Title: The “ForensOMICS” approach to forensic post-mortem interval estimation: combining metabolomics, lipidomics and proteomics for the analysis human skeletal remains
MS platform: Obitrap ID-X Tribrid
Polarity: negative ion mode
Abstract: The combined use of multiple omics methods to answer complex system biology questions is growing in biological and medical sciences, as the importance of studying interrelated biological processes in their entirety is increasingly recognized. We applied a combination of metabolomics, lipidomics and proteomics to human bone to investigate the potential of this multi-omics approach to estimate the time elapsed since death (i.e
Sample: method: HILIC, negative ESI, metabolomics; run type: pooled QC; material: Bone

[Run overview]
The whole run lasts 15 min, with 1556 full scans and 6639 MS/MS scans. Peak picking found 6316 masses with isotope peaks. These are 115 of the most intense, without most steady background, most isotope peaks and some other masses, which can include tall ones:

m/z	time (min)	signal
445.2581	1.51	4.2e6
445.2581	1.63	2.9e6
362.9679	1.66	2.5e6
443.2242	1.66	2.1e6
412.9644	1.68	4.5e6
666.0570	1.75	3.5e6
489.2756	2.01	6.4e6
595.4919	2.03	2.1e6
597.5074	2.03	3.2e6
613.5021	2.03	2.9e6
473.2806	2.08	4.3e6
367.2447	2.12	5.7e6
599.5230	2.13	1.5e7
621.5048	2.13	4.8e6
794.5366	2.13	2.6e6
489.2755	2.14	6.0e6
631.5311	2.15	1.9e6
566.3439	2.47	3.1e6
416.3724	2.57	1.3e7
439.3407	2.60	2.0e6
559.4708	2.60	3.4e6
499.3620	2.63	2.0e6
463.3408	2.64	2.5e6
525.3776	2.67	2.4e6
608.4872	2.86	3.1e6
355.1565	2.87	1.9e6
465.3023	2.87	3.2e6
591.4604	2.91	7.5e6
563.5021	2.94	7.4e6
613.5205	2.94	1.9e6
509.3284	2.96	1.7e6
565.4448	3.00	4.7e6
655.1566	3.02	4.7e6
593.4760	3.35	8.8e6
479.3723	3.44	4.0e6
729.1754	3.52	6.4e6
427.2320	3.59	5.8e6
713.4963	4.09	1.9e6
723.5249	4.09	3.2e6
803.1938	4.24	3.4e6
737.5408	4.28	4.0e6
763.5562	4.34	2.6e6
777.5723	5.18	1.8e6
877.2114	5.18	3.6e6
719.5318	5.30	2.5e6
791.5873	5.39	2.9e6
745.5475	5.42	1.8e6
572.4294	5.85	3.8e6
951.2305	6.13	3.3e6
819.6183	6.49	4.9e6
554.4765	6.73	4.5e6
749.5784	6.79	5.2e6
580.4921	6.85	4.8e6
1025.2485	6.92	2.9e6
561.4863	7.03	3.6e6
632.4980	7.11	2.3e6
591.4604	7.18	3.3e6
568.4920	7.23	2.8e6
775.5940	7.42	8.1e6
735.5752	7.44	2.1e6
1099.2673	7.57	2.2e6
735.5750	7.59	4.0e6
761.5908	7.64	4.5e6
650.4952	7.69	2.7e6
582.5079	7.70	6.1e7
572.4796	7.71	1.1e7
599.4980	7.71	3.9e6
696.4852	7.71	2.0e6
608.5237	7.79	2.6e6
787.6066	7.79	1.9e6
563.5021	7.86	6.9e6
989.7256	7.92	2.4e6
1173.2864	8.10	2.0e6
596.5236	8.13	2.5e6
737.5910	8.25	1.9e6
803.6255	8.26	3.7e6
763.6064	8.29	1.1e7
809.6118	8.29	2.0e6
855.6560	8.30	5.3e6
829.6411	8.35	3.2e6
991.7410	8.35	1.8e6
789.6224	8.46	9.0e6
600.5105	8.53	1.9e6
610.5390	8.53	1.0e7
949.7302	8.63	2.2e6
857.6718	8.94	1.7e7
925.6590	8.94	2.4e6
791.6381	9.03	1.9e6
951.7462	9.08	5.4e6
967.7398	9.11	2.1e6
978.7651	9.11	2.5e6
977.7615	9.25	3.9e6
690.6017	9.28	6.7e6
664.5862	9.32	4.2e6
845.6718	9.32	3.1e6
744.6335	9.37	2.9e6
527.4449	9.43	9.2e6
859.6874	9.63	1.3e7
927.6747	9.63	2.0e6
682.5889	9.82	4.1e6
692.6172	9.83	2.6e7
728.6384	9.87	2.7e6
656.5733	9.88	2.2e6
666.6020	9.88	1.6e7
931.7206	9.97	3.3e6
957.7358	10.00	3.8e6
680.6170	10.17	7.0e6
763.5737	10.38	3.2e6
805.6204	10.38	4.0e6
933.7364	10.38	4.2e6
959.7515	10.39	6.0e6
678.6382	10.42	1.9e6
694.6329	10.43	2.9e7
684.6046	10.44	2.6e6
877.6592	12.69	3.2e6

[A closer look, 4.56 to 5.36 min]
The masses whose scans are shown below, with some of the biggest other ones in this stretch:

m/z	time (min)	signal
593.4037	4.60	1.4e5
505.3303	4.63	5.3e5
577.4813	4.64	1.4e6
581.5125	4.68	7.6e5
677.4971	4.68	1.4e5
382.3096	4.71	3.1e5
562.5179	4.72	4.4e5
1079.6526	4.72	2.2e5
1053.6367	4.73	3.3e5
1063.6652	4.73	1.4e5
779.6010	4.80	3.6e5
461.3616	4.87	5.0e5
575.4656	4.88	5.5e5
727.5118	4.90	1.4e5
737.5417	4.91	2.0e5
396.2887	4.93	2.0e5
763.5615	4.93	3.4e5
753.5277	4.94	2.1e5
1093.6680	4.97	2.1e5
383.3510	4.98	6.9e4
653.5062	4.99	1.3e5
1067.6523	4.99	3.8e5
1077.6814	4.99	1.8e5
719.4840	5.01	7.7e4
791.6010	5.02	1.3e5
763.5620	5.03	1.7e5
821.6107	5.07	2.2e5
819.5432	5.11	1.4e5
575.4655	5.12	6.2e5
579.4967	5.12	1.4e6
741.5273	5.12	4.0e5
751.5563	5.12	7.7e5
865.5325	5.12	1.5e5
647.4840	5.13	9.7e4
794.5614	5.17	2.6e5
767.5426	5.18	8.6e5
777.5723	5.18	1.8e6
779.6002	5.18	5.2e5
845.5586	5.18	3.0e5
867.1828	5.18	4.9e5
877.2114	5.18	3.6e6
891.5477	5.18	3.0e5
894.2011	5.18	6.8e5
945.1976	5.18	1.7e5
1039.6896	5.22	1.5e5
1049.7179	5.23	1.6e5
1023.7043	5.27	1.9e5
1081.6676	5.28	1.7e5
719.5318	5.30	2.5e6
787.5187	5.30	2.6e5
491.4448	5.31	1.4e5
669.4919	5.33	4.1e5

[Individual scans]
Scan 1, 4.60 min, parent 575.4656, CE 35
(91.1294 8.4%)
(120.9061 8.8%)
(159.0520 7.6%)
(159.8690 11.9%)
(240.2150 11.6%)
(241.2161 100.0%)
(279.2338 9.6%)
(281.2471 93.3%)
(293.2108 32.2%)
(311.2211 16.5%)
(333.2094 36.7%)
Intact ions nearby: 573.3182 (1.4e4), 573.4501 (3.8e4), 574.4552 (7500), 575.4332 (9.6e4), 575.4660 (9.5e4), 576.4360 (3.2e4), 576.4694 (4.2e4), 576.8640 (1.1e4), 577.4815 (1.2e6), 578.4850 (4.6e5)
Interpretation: Best ion formula, uncertain: C36H63O5-. A better scan would help confirm this. The spectrum may be mixed.

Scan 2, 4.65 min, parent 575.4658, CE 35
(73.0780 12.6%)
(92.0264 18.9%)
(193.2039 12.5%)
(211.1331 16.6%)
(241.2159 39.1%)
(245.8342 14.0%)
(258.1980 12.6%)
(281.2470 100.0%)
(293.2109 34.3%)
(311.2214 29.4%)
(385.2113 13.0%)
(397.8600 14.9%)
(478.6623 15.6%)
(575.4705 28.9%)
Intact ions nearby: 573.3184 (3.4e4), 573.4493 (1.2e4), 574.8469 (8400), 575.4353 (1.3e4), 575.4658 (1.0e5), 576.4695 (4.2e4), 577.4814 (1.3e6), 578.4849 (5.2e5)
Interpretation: Best ion formula, uncertain: C36H63O5-.

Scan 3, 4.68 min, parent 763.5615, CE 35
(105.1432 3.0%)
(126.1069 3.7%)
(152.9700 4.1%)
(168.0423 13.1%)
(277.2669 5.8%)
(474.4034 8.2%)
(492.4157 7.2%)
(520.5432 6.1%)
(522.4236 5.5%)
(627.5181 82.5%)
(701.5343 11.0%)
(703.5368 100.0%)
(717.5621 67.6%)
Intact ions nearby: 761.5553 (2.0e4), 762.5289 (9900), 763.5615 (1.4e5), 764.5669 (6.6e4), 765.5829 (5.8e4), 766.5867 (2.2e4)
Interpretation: Neutral losses: C2H4O2 to 703.5368. Best ion formula, uncertain: C40H80N2O9P-. A better scan would help confirm this.

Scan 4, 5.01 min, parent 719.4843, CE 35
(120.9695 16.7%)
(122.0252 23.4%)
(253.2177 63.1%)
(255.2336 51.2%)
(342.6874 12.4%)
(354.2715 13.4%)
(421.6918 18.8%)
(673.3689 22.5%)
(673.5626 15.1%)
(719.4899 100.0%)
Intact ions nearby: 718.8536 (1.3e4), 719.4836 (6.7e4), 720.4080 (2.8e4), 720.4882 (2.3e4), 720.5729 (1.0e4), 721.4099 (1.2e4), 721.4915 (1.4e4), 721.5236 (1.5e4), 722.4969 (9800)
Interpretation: Peaks explained: 255.2336 C16H31O2-, 253.2177 C16H29O2-, 120.9695 C2H2O4P-. Best ion formula, uncertain: C38H72O10P-.

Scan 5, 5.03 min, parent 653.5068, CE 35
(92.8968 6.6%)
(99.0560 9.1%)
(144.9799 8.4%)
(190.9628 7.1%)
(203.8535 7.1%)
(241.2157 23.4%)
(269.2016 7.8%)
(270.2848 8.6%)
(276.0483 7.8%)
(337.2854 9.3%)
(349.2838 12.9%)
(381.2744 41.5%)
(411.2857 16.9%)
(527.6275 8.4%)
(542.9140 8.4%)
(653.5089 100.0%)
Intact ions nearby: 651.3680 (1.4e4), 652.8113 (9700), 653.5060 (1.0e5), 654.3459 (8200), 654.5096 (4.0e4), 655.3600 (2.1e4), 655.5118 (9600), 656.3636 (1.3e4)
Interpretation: Best ion formula, uncertain: C37H69N2O7-. A better scan would help confirm this.
Candidates for C37H70N2O7 [M-H]-, with the chance of each:
- NAGlySer 15:0/17:0, CCCCCCCCCCCCCCC(=O)OC(CCCCCCCC)CCCCCCCC(=O)NCC(=O)NC(CO)C(=O)O, p=0.27
- CC(C)CCCCCCCCCCCC(=O)OC(CCCCCCCCCCCC(C)C)CC(=O)NCC(=O)NC(CO)C(=O)O, p=0.12
- CCCC(C)CCCCCCCCCC(CC(=O)NCC(=O)NC(CO)C(=O)O)OC(=O)CCCCCCCCCCCC(C)C, p=0.07
- something else, p=0.54

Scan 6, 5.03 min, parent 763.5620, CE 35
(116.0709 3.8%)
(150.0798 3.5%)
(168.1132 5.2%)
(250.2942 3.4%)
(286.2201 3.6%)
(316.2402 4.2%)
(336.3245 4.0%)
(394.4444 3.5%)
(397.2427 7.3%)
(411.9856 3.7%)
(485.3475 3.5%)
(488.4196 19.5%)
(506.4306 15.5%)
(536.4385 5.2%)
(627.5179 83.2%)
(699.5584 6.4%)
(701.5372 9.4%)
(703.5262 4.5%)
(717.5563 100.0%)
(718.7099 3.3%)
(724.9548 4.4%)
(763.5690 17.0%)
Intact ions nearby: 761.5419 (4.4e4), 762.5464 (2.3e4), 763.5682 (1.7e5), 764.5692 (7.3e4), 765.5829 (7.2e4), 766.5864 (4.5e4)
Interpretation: Neutral losses: CH2O2 to 717.5563. Best ion formula, uncertain: C40H80N2O9P-. A better scan would help confirm this.

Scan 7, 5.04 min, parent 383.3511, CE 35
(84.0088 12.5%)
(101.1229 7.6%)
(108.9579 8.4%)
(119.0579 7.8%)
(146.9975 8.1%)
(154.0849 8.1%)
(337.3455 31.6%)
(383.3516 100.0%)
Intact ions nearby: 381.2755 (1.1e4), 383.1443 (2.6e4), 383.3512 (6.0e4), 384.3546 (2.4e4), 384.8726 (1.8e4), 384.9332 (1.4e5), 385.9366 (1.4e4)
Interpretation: Neutral losses: CH2O2 to 337.3455. Best ion formula, uncertain: C24H47O3-. A better scan would help confirm this.

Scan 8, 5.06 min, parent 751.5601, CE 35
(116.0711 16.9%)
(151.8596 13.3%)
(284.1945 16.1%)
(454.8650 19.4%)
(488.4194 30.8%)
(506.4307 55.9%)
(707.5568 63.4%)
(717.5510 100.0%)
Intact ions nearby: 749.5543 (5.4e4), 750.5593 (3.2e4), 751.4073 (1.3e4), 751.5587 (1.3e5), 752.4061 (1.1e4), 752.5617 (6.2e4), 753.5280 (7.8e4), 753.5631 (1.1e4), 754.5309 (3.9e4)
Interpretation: Candidate ion formulas, none certain: C41H75N4O8-, score 0.08. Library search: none.

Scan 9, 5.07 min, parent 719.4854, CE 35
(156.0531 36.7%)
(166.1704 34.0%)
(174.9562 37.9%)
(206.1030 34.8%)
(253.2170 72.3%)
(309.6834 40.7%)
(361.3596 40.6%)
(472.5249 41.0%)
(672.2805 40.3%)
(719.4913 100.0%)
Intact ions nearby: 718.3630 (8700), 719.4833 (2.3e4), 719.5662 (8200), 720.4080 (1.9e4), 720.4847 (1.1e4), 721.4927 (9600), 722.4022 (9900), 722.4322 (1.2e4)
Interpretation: Best ion formula, uncertain: C38H72O10P-.

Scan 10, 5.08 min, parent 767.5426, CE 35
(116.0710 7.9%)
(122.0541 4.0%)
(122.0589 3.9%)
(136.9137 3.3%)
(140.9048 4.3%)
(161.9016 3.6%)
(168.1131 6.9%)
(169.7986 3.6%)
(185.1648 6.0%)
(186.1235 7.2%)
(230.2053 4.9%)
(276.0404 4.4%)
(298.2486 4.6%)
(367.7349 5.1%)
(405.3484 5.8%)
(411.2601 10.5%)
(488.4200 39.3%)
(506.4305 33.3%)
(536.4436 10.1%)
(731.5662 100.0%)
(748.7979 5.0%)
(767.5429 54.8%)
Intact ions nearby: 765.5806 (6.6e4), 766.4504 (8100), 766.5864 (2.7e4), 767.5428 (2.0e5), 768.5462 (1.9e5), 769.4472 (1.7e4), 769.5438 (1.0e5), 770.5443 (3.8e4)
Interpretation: Neutral losses: HCl to 731.5662. Formula: undetermined. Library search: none.

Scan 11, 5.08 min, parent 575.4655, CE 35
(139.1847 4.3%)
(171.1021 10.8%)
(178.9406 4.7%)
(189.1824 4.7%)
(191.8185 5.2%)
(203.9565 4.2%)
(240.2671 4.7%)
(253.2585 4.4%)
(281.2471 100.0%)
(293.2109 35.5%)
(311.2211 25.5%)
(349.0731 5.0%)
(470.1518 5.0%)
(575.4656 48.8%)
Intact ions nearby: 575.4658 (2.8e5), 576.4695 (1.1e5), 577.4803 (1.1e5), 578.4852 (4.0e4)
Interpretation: Best ion formula, uncertain: C36H63O5-. Likely class: Fatty Acyls.

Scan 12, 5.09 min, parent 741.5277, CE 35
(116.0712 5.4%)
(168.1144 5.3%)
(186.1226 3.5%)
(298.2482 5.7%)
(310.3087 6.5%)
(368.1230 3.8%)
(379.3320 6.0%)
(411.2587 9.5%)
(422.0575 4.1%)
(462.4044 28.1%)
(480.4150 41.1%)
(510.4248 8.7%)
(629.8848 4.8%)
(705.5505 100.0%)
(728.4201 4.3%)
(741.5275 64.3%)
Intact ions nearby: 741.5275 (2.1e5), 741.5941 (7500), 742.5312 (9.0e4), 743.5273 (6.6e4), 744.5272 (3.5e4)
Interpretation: Neutral losses: HCl to 705.5505. Formula: undetermined. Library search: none.

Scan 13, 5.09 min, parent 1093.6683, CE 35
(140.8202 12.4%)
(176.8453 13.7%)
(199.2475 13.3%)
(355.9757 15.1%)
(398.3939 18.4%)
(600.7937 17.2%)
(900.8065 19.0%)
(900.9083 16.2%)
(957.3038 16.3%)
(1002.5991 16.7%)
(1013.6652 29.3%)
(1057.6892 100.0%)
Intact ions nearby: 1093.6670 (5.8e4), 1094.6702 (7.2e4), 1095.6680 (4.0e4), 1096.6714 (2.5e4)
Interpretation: Neutral losses: HCl to 1057.6892, C3H9NO2 to 1002.5991. Formula: undetermined. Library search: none.

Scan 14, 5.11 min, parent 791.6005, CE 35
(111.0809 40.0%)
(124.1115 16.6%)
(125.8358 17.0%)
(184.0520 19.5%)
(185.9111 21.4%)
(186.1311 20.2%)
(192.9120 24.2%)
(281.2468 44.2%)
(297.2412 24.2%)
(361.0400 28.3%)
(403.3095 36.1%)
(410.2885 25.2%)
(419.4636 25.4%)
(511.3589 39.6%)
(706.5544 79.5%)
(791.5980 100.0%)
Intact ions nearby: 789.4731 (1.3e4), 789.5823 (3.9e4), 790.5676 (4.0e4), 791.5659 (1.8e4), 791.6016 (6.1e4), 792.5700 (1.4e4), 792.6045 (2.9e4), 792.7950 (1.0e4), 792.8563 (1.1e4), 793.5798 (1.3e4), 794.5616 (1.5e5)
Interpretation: Best ion formula, uncertain: C47H83O9-. A better scan would help confirm this.

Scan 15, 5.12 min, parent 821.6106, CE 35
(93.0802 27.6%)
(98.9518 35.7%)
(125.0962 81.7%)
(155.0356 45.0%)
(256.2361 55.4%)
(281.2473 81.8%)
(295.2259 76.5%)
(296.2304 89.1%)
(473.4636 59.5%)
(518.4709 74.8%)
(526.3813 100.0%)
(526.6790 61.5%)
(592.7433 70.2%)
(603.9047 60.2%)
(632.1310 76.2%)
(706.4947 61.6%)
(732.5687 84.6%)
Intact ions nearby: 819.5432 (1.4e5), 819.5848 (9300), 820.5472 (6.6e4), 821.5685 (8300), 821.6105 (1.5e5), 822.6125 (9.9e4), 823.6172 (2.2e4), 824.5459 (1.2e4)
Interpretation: Best ion formula, uncertain: C48H85O10-.

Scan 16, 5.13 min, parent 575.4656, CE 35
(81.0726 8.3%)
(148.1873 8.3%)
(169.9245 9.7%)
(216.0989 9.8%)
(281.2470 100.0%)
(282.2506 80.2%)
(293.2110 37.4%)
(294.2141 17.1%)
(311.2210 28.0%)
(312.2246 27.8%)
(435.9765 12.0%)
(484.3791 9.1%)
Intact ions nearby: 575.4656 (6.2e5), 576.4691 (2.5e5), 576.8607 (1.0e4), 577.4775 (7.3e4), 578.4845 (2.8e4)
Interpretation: Ion C36H63O5-, likely [M-H]- of C36H64O5; structure open.
Candidates for C36H64O5 [M-H]-, with the chance of each:
- 13-[(Z)-octadec-9-enoyl]oxy-12-oxooctadec-9-enoic acid, CCCCCCCCC=CCCCCCCCC(=O)OC(CCCCC)C(=O)CC=CCCCCCCCC(=O)O, p=0.38
- something else, p=0.62

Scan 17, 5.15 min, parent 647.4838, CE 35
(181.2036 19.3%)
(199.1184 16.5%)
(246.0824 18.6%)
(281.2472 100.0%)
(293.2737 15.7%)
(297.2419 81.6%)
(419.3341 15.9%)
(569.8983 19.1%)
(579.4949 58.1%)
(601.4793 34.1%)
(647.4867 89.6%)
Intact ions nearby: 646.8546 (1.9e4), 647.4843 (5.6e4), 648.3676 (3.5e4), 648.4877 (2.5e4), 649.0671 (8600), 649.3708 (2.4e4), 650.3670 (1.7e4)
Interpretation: Neutral losses: CH2O2 to 601.4793. Candidate ion formulas, none certain: C34H67N2O9-, score 0.56. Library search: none.

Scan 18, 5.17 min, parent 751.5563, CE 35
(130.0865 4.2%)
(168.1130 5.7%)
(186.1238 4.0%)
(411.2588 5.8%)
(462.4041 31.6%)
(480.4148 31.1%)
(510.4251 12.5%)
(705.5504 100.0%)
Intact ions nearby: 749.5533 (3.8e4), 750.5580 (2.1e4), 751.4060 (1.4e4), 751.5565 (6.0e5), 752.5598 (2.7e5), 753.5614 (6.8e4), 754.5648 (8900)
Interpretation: Neutral losses: CH2O2 to 705.5504. Assigned ions: 705.5504 C40H73N4O6-, 462.4041 C28H52N3O2-. Best ion formula, uncertain: C41H75N4O8-.

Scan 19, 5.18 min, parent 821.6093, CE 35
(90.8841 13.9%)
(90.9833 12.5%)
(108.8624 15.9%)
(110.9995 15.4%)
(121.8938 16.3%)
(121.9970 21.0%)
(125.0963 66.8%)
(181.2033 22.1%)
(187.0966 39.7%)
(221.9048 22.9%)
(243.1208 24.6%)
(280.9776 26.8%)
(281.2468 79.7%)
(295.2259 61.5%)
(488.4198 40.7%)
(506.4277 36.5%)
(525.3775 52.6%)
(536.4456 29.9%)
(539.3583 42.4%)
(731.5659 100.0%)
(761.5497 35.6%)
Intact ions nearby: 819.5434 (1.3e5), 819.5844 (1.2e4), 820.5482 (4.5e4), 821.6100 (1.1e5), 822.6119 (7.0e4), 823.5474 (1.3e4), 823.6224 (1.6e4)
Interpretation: Best ion formula, uncertain: C48H85O10-.

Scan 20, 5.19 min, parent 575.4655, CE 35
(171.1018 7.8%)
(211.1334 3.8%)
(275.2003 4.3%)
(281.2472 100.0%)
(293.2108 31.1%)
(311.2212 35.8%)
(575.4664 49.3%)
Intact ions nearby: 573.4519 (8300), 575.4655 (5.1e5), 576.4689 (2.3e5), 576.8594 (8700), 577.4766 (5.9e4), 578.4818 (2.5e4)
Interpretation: Best ion formula, uncertain: C36H63O5-. Likely class: Fatty Acyls.

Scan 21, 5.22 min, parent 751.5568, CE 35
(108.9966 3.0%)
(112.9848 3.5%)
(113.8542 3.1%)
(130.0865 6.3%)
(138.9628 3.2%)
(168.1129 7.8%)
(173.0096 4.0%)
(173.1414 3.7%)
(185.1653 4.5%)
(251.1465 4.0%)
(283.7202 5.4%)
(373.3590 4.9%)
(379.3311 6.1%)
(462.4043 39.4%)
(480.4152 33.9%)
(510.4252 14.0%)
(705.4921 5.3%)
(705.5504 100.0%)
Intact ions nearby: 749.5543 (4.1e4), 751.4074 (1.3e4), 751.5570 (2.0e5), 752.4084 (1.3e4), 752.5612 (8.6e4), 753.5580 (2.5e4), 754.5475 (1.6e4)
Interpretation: Neutral losses: CH2O2 to 705.5504. Assigned product ions: 705.5504 C40H73N4O6-, 462.4043 C28H52N3O2-, 168.1129 C8H14N3O-, 130.0865 C6H12NO2-. Best ion formula, uncertain: C41H75N4O8-.

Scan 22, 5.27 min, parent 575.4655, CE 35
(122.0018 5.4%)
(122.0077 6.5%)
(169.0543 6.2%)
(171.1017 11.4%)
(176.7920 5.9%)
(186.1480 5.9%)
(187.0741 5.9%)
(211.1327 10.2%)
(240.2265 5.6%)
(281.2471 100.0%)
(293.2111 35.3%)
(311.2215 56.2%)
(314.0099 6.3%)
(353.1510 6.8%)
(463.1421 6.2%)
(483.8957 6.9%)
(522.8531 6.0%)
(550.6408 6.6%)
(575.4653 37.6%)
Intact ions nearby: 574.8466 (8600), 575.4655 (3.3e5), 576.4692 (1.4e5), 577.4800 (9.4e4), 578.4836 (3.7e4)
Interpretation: Best ion formula, uncertain: C36H63O5-. Likely class: Fatty Acyls.

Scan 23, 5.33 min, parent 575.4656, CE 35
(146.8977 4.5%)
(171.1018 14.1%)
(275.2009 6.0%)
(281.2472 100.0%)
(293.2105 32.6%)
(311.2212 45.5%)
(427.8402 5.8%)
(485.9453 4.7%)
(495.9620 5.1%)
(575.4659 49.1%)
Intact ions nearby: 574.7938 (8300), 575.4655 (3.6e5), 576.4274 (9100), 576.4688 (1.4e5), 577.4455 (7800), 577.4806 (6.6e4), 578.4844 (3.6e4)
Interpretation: Best ion formula, uncertain: C36H63O5-.

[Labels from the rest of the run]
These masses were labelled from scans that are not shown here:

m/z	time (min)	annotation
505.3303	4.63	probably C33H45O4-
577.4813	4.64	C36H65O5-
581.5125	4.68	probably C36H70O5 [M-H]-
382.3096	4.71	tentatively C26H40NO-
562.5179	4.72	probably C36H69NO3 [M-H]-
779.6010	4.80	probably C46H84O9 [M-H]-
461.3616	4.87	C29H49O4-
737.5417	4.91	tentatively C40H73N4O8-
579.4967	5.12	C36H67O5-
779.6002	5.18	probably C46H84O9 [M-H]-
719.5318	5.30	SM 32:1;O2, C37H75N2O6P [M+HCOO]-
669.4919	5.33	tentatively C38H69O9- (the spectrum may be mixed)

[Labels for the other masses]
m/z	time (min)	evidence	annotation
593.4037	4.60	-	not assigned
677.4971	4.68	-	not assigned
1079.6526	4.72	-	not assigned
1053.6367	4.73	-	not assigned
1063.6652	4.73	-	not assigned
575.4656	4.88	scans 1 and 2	tentatively C36H63O5- (the spectrum may be mixed)
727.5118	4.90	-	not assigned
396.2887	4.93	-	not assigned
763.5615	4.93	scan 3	tentatively C40H80N2O9P-
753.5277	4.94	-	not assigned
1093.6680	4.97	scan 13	not assigned
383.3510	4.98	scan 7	tentatively C24H47O3-
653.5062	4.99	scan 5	tentatively C37H69N2O7-
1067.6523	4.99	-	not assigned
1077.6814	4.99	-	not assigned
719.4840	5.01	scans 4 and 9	tentatively C38H72O10P-
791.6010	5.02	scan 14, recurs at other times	tentatively C47H83O9- (perhaps background, or a peak's tail)
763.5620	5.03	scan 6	tentatively C40H80N2O9P-
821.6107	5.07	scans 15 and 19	tentatively C48H85O10-
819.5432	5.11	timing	probably [M+HCOO+HCOONa]- of the molecule that gives 751.5563 (tentatively C40H74N4O6)
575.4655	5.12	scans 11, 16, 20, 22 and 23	probably C36H64O5 [M-H]-
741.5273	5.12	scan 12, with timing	probably [M+Cl]- of the molecule that gives 751.5563 (tentatively C40H74N4O6)
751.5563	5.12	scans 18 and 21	tentatively C41H75N4O8-, which with 741.5273 and 819.5432 fits [M+HCOO]- of C40H74N4O6
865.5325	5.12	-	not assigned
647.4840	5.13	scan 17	not assigned
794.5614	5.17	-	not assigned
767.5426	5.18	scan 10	not assigned
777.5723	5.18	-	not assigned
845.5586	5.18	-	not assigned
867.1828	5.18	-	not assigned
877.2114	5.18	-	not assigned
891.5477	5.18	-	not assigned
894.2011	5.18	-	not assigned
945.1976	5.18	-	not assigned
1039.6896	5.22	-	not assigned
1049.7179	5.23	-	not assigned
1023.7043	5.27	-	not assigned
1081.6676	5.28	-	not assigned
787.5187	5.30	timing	probably [M+HCOO+HCOONa]- of the molecule that gives 719.5318 (SM 32:1;O2)
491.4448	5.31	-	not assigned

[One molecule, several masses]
- At 5.12 min, 3 masses probably come from one molecule, C40H74N4O6: 751.5563 [M+HCOO]-, 741.5273 [M+Cl]- and 819.5432 [M+HCOO+HCOONa]-.
- At 5.30 min, 2 masses probably come from one molecule, SM 32:1;O2 (C37H75N2O6P): 719.5318 [M+HCOO]- and 787.5187 [M+HCOO+HCOONa]-.